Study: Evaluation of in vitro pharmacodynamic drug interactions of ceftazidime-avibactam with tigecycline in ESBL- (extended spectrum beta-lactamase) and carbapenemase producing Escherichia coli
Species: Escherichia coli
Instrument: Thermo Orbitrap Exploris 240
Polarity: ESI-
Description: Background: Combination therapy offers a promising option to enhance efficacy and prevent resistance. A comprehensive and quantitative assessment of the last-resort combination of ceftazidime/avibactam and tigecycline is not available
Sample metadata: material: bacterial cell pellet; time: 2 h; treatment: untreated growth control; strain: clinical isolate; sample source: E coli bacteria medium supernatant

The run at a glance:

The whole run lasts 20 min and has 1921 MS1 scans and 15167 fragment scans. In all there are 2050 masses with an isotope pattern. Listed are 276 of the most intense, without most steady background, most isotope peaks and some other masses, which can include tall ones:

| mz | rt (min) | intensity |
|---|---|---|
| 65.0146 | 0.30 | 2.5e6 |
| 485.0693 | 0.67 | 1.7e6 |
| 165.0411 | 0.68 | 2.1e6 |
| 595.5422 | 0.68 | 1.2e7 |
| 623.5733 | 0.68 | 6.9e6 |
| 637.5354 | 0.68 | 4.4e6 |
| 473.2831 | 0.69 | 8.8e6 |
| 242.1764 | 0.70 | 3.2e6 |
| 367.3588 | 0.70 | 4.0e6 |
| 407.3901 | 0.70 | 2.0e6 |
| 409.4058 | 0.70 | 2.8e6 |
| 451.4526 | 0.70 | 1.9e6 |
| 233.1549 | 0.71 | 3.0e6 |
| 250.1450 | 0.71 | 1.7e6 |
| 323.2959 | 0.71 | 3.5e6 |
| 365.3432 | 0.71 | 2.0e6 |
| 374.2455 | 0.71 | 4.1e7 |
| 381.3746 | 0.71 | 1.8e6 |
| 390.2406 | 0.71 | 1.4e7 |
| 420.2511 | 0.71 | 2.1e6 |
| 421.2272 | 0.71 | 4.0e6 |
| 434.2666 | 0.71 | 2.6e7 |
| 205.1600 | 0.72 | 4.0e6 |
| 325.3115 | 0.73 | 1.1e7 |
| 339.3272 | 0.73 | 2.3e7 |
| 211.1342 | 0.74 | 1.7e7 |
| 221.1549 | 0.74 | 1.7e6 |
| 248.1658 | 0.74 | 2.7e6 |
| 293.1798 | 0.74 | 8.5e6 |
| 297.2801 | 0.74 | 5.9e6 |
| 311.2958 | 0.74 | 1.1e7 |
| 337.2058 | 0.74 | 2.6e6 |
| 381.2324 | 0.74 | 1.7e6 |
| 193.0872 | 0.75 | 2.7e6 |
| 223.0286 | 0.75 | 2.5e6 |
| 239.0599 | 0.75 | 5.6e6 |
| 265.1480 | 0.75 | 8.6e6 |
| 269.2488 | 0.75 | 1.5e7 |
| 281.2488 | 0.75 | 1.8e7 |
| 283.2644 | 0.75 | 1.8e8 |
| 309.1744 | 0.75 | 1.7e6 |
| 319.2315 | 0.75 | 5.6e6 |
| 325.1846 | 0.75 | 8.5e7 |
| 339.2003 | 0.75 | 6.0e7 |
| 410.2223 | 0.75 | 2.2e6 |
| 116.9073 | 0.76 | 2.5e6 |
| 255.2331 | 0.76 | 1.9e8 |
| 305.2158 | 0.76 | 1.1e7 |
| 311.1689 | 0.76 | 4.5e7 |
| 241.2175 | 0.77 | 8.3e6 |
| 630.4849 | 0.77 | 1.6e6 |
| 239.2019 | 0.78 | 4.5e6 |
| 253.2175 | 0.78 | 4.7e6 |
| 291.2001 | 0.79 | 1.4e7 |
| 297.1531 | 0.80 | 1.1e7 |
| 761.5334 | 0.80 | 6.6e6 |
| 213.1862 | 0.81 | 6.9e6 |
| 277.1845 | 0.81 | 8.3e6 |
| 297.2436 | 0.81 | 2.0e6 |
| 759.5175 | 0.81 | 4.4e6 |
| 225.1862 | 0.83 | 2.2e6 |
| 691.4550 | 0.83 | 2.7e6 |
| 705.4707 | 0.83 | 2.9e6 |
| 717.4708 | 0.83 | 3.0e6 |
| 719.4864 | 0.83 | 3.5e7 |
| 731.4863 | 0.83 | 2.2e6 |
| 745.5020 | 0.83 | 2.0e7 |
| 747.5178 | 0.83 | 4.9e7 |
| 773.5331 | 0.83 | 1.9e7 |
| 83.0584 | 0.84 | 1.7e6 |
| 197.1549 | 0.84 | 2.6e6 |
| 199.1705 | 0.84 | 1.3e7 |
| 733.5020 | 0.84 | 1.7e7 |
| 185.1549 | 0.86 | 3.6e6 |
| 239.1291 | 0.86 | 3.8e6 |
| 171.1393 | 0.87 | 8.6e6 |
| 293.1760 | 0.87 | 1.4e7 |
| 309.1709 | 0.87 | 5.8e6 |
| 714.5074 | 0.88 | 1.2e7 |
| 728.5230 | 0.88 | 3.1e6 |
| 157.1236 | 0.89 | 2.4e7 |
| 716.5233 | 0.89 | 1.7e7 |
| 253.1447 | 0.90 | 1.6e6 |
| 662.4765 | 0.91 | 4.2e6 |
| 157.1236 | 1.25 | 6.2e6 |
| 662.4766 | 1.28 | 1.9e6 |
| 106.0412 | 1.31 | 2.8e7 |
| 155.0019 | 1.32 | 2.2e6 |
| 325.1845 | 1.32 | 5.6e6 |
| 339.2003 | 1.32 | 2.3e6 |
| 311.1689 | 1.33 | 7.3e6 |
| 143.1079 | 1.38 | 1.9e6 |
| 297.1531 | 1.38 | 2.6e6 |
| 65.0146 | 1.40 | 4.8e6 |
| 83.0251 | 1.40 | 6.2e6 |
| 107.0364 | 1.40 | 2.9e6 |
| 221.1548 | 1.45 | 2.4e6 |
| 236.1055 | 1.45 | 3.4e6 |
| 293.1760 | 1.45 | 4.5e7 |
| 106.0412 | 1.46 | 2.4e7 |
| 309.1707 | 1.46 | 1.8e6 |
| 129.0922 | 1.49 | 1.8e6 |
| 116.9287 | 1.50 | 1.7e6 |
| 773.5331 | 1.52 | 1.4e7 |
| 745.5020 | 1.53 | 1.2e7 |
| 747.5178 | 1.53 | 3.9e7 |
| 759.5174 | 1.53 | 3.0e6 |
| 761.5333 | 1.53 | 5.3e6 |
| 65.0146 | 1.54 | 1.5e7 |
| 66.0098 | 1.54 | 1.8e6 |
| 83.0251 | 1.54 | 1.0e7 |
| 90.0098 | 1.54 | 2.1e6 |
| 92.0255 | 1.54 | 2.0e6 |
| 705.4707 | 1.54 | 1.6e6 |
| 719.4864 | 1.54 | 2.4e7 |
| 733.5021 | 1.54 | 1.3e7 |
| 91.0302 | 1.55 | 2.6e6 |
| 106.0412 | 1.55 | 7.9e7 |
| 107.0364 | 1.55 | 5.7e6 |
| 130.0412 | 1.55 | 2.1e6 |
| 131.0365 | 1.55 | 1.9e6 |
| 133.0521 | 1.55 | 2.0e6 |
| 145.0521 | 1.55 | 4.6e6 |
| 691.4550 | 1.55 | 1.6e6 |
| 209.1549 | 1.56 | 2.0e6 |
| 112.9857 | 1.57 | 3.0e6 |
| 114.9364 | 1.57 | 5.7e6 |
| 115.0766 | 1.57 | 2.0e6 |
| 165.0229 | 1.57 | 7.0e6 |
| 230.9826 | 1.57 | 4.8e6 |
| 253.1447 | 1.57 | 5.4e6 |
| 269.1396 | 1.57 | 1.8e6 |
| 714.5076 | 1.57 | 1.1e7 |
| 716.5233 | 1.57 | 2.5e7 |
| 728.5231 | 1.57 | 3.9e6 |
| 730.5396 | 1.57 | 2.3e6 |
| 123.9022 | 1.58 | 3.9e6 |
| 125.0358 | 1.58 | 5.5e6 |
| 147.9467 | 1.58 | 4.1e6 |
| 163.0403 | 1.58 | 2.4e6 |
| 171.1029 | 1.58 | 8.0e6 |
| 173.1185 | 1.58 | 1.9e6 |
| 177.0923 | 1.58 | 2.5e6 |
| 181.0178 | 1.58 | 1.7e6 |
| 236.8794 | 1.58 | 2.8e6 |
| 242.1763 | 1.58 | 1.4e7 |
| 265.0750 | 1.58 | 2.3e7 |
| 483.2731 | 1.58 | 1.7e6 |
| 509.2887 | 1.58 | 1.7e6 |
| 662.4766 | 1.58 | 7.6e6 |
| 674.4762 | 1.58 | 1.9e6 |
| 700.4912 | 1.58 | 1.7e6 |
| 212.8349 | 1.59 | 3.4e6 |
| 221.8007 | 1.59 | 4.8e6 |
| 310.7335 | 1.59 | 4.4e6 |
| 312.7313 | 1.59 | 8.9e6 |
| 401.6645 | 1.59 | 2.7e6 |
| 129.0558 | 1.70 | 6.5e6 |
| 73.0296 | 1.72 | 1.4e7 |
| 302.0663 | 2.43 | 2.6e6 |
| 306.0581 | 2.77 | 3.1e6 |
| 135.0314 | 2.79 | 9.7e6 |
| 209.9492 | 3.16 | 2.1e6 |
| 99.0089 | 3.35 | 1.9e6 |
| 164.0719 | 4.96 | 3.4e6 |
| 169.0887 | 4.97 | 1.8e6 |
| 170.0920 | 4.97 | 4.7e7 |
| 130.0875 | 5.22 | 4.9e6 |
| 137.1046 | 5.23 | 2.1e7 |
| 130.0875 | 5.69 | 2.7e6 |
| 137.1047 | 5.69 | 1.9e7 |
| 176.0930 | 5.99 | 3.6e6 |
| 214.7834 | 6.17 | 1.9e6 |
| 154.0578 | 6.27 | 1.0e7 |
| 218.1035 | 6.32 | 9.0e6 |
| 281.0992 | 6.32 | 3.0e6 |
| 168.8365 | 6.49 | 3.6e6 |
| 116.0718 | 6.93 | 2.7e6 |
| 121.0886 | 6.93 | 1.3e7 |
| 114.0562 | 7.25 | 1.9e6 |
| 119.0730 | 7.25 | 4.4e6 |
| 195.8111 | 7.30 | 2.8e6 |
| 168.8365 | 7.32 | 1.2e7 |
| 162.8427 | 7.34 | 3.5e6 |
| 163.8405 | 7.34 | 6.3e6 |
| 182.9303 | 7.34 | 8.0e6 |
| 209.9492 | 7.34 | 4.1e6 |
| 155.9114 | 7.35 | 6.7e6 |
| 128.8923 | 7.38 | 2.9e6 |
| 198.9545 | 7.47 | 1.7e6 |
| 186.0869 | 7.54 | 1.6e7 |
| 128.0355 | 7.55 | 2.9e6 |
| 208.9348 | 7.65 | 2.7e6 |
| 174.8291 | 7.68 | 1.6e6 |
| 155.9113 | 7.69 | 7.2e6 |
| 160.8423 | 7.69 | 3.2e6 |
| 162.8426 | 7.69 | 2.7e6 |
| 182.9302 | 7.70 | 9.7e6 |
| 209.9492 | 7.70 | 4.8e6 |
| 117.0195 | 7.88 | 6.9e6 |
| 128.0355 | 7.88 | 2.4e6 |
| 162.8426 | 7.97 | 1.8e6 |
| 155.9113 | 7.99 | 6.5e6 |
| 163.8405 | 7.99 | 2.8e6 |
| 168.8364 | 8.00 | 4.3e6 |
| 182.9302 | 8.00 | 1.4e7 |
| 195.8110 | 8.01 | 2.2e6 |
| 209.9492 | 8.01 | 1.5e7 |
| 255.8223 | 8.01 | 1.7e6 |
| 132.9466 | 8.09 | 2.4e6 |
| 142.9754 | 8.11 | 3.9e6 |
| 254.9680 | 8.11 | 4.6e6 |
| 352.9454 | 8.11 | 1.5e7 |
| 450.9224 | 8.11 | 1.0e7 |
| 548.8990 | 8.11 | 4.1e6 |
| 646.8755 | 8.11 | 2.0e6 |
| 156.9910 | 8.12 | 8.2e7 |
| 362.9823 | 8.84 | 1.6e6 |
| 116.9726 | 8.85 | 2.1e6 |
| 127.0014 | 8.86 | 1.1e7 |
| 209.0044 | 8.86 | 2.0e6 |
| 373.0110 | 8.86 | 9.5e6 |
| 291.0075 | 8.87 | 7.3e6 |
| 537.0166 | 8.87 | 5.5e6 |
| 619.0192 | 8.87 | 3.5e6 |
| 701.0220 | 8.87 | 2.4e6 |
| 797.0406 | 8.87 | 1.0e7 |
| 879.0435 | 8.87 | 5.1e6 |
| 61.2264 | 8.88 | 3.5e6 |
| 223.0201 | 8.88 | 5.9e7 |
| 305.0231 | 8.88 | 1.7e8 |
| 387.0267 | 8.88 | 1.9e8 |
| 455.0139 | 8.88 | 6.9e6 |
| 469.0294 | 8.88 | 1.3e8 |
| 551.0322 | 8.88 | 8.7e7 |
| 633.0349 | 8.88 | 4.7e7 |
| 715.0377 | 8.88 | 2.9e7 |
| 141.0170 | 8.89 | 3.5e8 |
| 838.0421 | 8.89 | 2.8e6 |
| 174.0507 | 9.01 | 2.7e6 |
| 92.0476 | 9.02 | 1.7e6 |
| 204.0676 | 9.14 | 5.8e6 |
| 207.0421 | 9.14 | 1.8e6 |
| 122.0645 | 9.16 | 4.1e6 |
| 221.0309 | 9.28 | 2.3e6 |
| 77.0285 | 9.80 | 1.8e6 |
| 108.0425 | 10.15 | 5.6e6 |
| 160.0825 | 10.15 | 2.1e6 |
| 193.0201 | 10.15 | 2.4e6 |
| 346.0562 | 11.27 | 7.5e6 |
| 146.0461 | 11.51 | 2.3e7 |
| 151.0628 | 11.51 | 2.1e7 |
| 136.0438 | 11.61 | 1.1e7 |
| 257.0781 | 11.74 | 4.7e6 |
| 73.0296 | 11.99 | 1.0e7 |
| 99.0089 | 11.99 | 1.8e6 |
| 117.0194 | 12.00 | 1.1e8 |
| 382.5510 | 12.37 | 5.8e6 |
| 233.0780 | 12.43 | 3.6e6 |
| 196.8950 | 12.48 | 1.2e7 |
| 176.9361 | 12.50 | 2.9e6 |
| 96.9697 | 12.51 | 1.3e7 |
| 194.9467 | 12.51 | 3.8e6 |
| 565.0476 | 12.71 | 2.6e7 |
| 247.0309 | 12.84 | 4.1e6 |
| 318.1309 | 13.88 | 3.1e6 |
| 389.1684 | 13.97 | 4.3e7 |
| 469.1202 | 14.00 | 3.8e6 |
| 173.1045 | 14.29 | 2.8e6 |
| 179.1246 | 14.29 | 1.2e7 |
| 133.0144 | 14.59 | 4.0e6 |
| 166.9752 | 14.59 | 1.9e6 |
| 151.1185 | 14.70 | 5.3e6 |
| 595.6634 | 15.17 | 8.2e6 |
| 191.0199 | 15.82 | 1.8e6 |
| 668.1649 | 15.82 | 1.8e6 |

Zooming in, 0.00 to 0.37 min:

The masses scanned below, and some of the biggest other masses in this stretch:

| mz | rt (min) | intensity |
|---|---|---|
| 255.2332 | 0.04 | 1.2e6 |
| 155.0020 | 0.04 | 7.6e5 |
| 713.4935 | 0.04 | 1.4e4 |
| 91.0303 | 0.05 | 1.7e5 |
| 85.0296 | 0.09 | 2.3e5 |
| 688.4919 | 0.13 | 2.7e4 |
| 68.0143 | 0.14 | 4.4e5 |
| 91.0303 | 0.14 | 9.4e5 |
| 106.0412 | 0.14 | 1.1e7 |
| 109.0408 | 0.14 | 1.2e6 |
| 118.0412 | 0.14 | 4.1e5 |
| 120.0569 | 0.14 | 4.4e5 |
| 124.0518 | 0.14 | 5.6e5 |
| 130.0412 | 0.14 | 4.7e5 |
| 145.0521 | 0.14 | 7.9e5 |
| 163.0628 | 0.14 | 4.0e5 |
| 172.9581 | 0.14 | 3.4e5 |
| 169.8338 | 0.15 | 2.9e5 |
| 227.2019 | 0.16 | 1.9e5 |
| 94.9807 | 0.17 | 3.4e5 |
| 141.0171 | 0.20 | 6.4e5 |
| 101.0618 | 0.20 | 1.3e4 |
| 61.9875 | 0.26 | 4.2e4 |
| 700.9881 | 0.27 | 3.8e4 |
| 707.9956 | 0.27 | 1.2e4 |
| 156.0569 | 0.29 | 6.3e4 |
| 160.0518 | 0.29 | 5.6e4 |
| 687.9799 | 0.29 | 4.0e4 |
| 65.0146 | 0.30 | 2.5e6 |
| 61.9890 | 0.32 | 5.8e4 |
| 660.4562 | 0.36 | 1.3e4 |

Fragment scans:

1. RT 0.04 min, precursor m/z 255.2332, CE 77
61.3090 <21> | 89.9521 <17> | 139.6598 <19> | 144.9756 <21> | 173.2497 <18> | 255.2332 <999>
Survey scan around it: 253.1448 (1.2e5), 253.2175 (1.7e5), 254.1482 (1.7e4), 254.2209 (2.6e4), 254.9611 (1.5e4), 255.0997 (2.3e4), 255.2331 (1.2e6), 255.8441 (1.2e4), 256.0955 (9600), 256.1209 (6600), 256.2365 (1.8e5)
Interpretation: Best ion formula, uncertain: C16H31O2-. This scan alone may not settle the call.

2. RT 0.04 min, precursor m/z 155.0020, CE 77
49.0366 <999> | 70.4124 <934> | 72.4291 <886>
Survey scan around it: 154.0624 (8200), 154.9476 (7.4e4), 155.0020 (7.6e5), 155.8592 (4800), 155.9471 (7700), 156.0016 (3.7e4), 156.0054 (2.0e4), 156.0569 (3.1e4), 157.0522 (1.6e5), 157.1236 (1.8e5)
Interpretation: Best ion formula, uncertain: C3H7O5S-. This scan alone may not settle the call.

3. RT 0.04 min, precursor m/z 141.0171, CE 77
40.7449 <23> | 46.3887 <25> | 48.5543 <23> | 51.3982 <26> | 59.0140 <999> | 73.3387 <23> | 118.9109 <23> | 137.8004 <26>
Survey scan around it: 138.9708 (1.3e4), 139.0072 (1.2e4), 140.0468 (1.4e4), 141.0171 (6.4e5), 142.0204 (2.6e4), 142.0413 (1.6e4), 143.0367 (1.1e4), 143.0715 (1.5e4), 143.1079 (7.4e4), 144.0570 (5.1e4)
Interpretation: Best ion formula, uncertain: C4H6NaO4-. This ion alone may not settle the call. Confidence 0.69.
Annotated peaks:
  59.0140: C2H3O2-

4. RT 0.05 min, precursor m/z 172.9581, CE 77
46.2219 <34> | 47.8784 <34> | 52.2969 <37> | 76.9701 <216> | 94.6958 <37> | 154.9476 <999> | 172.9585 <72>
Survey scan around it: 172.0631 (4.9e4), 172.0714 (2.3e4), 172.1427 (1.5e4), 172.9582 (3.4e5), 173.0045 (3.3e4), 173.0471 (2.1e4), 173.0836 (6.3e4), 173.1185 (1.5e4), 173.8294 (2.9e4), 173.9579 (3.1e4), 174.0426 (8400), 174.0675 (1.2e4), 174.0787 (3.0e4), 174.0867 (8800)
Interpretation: Composition C2H5O5S2-; not identified further. This scan alone may not settle the call. Confidence 0.91.
Annotated peaks:
  76.9701: CHO2S-
  154.9476: C2H3O4S2-
  172.9585: C2H5O5S2- (precursor)

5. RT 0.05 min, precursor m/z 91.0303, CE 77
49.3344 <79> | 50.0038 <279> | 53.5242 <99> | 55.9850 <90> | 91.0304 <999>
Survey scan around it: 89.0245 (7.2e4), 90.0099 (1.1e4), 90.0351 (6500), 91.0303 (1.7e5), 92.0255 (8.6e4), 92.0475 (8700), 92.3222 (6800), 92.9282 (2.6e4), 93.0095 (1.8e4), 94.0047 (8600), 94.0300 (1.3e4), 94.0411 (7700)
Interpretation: Likely formula C5H4N2 ([M-H]-, ion C5H3N2-). This scan alone may not settle the call. Confidence 0.83.
Annotated peaks:
  50.0038: C3N-
  91.0304: C5H3N2- (precursor)
Possible structures for C5H4N2 [M-H]- (probability):
  Pyrrole-2-carbonitrile, N#Cc1ccc[nH]1 (0.33)
  1H-pyrrole-3-carbonitrile, N#Cc1cc[nH]c1 (0.04)
  not listed (0.63)

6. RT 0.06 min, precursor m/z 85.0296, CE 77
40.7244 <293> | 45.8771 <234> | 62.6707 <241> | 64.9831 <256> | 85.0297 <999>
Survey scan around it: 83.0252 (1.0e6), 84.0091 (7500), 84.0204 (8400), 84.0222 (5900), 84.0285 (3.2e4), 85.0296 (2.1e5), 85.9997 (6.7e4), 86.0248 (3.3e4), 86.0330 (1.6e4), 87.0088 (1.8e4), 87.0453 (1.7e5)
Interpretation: Best ion formula, uncertain: C4H5O2-. This scan alone may not settle the call. Much of the strong signal is not assigned to this ion.

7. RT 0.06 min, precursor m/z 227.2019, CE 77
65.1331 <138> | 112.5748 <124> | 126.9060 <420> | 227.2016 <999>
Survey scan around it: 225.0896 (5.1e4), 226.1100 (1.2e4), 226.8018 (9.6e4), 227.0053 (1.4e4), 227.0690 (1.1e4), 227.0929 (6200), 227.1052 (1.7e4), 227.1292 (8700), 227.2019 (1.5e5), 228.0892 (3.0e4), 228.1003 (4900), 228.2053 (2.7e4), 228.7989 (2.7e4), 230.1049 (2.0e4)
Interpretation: Composition C14H27O2-; not identified further. This scan alone may not settle the call. The spectrum may be mixed.

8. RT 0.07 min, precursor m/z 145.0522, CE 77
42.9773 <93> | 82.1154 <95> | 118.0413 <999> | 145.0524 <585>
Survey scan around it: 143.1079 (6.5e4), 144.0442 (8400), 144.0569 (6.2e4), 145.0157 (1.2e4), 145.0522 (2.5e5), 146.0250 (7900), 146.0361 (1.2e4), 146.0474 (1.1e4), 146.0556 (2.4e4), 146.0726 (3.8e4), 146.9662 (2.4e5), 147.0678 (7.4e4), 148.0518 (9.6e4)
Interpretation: Likely formula C7H6N4 ([M-H]-, ion C7H5N4-). Confidence 0.94.
Annotated peaks:
  118.0413: C6H4N3-
  145.0524: C7H5N4- (precursor)

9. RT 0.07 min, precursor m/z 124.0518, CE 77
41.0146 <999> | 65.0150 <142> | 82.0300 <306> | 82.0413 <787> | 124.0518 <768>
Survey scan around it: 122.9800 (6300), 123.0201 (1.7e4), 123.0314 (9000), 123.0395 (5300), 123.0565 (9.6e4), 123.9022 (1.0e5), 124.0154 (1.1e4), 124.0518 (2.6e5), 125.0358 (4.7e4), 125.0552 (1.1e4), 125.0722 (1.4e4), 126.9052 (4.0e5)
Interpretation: Composition C5H6N3O-; not identified further. Confidence 1.00.
Annotated peaks:
  65.0150: C3HN2-
  82.0300: C4H4NO-
  82.0413: C3H4N3-
  124.0518: C5H6N3O- (precursor)

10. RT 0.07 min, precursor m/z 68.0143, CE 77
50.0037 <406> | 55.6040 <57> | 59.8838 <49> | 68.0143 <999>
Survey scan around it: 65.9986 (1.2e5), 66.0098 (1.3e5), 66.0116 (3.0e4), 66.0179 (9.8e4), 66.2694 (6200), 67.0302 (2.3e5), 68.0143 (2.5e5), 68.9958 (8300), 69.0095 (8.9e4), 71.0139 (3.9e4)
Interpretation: Likely formula C3H3NO ([M-H]-, ion C3H2NO-). This scan alone may not settle the call. Confidence 0.84.
Annotated peaks:
  50.0037: C3N-
  68.0143: C3H2NO- (precursor)

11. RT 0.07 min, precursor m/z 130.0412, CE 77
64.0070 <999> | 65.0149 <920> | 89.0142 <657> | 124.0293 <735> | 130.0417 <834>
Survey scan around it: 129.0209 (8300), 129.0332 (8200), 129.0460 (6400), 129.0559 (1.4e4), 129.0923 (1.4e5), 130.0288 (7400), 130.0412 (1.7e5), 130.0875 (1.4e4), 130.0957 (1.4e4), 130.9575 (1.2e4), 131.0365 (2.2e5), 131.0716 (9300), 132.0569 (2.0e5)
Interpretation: Likely formula C7H5N3 ([M-H]-, ion C7H4N3-). Confidence 0.89.
Annotated peaks:
  64.0070: C3N2-•
  65.0149: C3HN2-
  130.0417: C7H4N3- (precursor)
Possible structures for C7H5N3 [M-H]- (probability):
  1,4,10-triazabicyclo[5.3.0]deca-2,4,5,7,9-pentaene, C1=Cc2ccnn2C=CN=1 (0.14)
  1,4,9-triazabicyclo[5.3.0]deca-2,3,5,7,9-pentaene, C1=Cn2cncc2C=CN=1 (0.06)
  2-(4-iminobut-3-en-2-ylidene)propanedinitrile, CC(C=C=N)=C(C#N)C#N (0.05)
  not listed (0.75)

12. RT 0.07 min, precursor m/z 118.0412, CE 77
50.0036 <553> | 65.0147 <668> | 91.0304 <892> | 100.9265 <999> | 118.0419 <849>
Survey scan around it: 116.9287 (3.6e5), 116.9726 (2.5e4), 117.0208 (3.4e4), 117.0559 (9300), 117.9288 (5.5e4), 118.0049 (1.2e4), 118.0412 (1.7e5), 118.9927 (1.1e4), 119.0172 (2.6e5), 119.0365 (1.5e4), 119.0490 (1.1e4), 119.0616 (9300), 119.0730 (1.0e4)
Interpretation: Likely formula C6H5N3 ([M-H]-, ion C6H4N3-). Confidence 0.97.
Annotated peaks:
  50.0036: C3N-
  65.0147: C3HN2-
  91.0304: C5H3N2-
  118.0419: C6H4N3- (precursor)
Possible structures for C6H5N3 [M-H]- (probability):
  1H-imidazo[4,5-b]pyridine, c1cnc2nc[nH]c2c1 (0.20)
  not listed (0.80)

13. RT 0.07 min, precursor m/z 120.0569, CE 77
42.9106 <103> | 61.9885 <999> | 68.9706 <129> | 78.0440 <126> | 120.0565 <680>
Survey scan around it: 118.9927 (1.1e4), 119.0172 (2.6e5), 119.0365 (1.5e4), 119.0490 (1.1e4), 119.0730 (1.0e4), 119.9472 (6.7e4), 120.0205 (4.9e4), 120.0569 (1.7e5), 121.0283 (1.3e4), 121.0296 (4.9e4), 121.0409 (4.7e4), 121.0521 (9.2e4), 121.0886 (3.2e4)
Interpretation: Composition C6H6N3-; not identified further. This scan alone may not settle the call. Much of the strong signal is not assigned to this ion.

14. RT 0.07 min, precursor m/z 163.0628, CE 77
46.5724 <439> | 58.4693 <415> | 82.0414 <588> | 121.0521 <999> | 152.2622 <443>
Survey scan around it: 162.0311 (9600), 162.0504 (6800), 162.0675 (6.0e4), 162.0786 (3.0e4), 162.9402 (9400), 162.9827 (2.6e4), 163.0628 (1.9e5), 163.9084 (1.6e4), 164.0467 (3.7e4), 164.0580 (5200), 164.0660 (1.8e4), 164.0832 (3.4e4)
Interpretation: Best ion formula, uncertain: C7H7N4O-. Confidence 0.67.
Annotated peaks:
  82.0414: C3H4N3-
  121.0521: C5H5N4-

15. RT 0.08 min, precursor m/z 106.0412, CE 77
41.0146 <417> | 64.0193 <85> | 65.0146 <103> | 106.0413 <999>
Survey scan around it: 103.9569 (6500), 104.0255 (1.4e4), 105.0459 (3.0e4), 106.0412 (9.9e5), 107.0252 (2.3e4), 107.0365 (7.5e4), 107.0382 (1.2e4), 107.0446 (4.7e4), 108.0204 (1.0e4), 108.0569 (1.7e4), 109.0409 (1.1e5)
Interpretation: Composition C5H4N3-; not identified further. Confidence 1.00.
Annotated peaks:
  64.0193: C4H2N-
  65.0146: C3HN2-
  106.0413: C5H4N3- (precursor)

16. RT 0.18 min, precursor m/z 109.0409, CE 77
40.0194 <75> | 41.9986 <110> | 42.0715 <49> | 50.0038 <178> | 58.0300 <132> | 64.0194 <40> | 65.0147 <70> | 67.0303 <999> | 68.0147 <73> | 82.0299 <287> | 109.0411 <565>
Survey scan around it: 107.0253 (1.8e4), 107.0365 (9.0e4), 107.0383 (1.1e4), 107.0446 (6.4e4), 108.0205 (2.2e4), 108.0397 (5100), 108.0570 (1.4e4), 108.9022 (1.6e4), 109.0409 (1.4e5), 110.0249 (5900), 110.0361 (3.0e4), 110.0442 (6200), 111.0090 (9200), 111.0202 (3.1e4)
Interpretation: Likely formula C5H6N2O ([M-H]-, ion C5H5N2O-). Confidence 0.99.
Annotated peaks:
  40.0194: C2H2N-
  41.9986: CNO-
  50.0038: C3N-
  64.0194: C4H2N-
  65.0147: C3HN2-
  67.0303: C3H3N2-
  68.0147: C3H2NO-
  82.0299: C4H4NO-
  109.0411: C5H5N2O- (precursor)
Possible structures for C5H6N2O [M-H]- (probability):
  N-[(Z)-2-cyanoethenyl]acetamide, CC(=O)NC=CC#N (0.31)
  N-(1-cyanoethenyl)acetamide, C=C(C#N)NC(C)=O (0.08)
  not listed (0.61)

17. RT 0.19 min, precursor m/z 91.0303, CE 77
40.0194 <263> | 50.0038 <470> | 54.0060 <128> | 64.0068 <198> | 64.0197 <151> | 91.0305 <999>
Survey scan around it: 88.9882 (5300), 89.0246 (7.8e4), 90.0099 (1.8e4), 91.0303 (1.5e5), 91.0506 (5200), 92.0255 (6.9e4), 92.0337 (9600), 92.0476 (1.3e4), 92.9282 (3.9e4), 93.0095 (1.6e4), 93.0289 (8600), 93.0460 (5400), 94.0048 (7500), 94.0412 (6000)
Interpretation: Composition C5H3N2-; not identified further. Confidence 1.00.
Annotated peaks:
  50.0038: C3N-
  64.0068: C3N2-•
  64.0197: C4H2N-
  91.0305: C5H3N2- (precursor)

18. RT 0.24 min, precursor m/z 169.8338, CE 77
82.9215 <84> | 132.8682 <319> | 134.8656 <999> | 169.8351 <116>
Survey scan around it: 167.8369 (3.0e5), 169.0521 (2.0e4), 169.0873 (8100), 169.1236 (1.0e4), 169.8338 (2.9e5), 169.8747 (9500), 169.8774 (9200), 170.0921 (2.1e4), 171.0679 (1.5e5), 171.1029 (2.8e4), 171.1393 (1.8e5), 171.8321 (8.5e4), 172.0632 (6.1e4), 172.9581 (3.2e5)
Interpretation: Reads as inorganic or metal-containing ion. This scan alone may not settle the call. Confidence 0.78.

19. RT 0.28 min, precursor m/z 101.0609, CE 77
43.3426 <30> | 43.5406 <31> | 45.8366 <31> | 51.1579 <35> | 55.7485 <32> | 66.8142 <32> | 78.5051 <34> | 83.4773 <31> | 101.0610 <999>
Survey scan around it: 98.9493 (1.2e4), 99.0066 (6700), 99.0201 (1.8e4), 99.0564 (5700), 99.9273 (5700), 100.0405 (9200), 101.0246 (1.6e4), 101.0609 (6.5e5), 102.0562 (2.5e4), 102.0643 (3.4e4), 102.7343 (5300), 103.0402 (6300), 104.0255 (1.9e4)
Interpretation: Composition C5H9O2-; not identified further. This scan alone may not settle the call.

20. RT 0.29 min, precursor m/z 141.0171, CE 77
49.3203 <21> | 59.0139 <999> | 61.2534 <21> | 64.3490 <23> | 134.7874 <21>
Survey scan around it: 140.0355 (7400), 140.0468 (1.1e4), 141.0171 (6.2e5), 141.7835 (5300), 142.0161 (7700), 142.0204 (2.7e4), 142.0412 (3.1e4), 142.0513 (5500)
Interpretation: Likely salt cluster ion: C4H6O4Na-. This scan alone may not settle the call. Confidence 0.95.

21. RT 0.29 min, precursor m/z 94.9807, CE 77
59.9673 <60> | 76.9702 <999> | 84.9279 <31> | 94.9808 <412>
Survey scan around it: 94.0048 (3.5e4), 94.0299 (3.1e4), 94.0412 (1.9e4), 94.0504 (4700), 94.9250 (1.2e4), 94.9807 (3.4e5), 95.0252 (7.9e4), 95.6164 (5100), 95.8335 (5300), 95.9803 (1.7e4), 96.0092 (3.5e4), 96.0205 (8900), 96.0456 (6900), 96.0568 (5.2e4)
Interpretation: Likely formula CH4O3S ([M-H]-, ion CH3O3S-). Confidence 0.71.
Annotated peaks:
  76.9702: CHO2S-
  94.9808: CH3O3S- (precursor)
Possible structures for CH4O3S [M-H]- (probability):
  Methanesulfonic acid, CS(=O)(=O)O (0.21)
  C=S(=O)(O)O (0.04)
  not listed (0.75)

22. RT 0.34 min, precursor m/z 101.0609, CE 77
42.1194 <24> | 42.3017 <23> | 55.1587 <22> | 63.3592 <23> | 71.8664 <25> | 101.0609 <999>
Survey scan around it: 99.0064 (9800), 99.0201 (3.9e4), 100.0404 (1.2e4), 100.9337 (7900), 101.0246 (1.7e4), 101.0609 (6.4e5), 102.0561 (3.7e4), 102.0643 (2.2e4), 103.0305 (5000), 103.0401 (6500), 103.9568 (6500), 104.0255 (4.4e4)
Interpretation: Composition C5H9O2-; not identified further. This scan alone may not settle the call.

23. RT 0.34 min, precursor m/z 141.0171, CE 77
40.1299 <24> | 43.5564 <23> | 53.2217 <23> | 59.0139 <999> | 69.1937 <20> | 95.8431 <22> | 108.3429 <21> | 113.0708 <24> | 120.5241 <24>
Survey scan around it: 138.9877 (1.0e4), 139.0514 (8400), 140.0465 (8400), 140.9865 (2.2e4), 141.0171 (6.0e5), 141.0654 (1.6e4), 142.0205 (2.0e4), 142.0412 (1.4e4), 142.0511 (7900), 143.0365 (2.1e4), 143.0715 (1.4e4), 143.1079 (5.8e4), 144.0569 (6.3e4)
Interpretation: Likely salt cluster ion: C4H6O4Na-. This scan alone may not settle the call. Confidence 0.95.

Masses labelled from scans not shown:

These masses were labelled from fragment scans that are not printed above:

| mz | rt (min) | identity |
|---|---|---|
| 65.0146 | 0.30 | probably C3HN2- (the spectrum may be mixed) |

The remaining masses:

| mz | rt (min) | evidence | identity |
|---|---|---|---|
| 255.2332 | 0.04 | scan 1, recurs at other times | tentatively C16H31O2- (perhaps background, or a peak's tail) |
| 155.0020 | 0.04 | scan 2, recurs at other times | tentatively C3H7O5S- (perhaps background, or a peak's tail) |
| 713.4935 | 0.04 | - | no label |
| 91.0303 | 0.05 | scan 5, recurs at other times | probably C5H4N2 [M-H]- (perhaps background, or a peak's tail) |
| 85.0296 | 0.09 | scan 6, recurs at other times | tentatively C4H5O2- (the spectrum may be mixed) (perhaps background, or a peak's tail) |
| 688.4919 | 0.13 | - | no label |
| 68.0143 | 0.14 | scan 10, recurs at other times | probably C3H3NO [M-H]- (perhaps background, or a peak's tail) |
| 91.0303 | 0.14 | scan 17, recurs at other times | C5H3N2- (perhaps background, or a peak's tail) |
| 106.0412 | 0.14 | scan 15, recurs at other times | C5H4N3- (perhaps background, or a peak's tail) |
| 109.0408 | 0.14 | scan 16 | probably C5H6N2O [M-H]- |
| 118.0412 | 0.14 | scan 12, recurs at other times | probably C6H5N3 [M-H]- (perhaps background, or a peak's tail) |
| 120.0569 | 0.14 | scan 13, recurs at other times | probably C6H6N3- (the spectrum may be mixed) (perhaps background, or a peak's tail) |
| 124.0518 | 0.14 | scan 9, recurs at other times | C5H6N3O- (perhaps background, or a peak's tail) |
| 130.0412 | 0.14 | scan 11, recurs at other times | probably C7H5N3 [M-H]- (perhaps background, or a peak's tail) |
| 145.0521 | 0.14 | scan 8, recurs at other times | probably C7H6N4 [M-H]- (perhaps background, or a peak's tail) |
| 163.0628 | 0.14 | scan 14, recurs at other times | tentatively C7H7N4O- (perhaps background, or a peak's tail) |
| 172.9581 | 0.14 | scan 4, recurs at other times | probably C2H5O5S2- (perhaps background, or a peak's tail) |
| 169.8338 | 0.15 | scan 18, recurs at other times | probably an inorganic or metal-containing ion (perhaps background, or a peak's tail) |
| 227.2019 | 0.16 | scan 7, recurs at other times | probably C14H27O2- (the spectrum may be mixed) (perhaps background, or a peak's tail) |
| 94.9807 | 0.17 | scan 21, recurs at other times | probably CH4O3S [M-H]- (perhaps background, or a peak's tail) |
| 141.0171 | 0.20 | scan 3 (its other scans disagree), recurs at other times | tentatively C4H6NaO4- (perhaps background, or a peak's tail) |
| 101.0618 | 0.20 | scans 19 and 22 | probably C5H9O2- |
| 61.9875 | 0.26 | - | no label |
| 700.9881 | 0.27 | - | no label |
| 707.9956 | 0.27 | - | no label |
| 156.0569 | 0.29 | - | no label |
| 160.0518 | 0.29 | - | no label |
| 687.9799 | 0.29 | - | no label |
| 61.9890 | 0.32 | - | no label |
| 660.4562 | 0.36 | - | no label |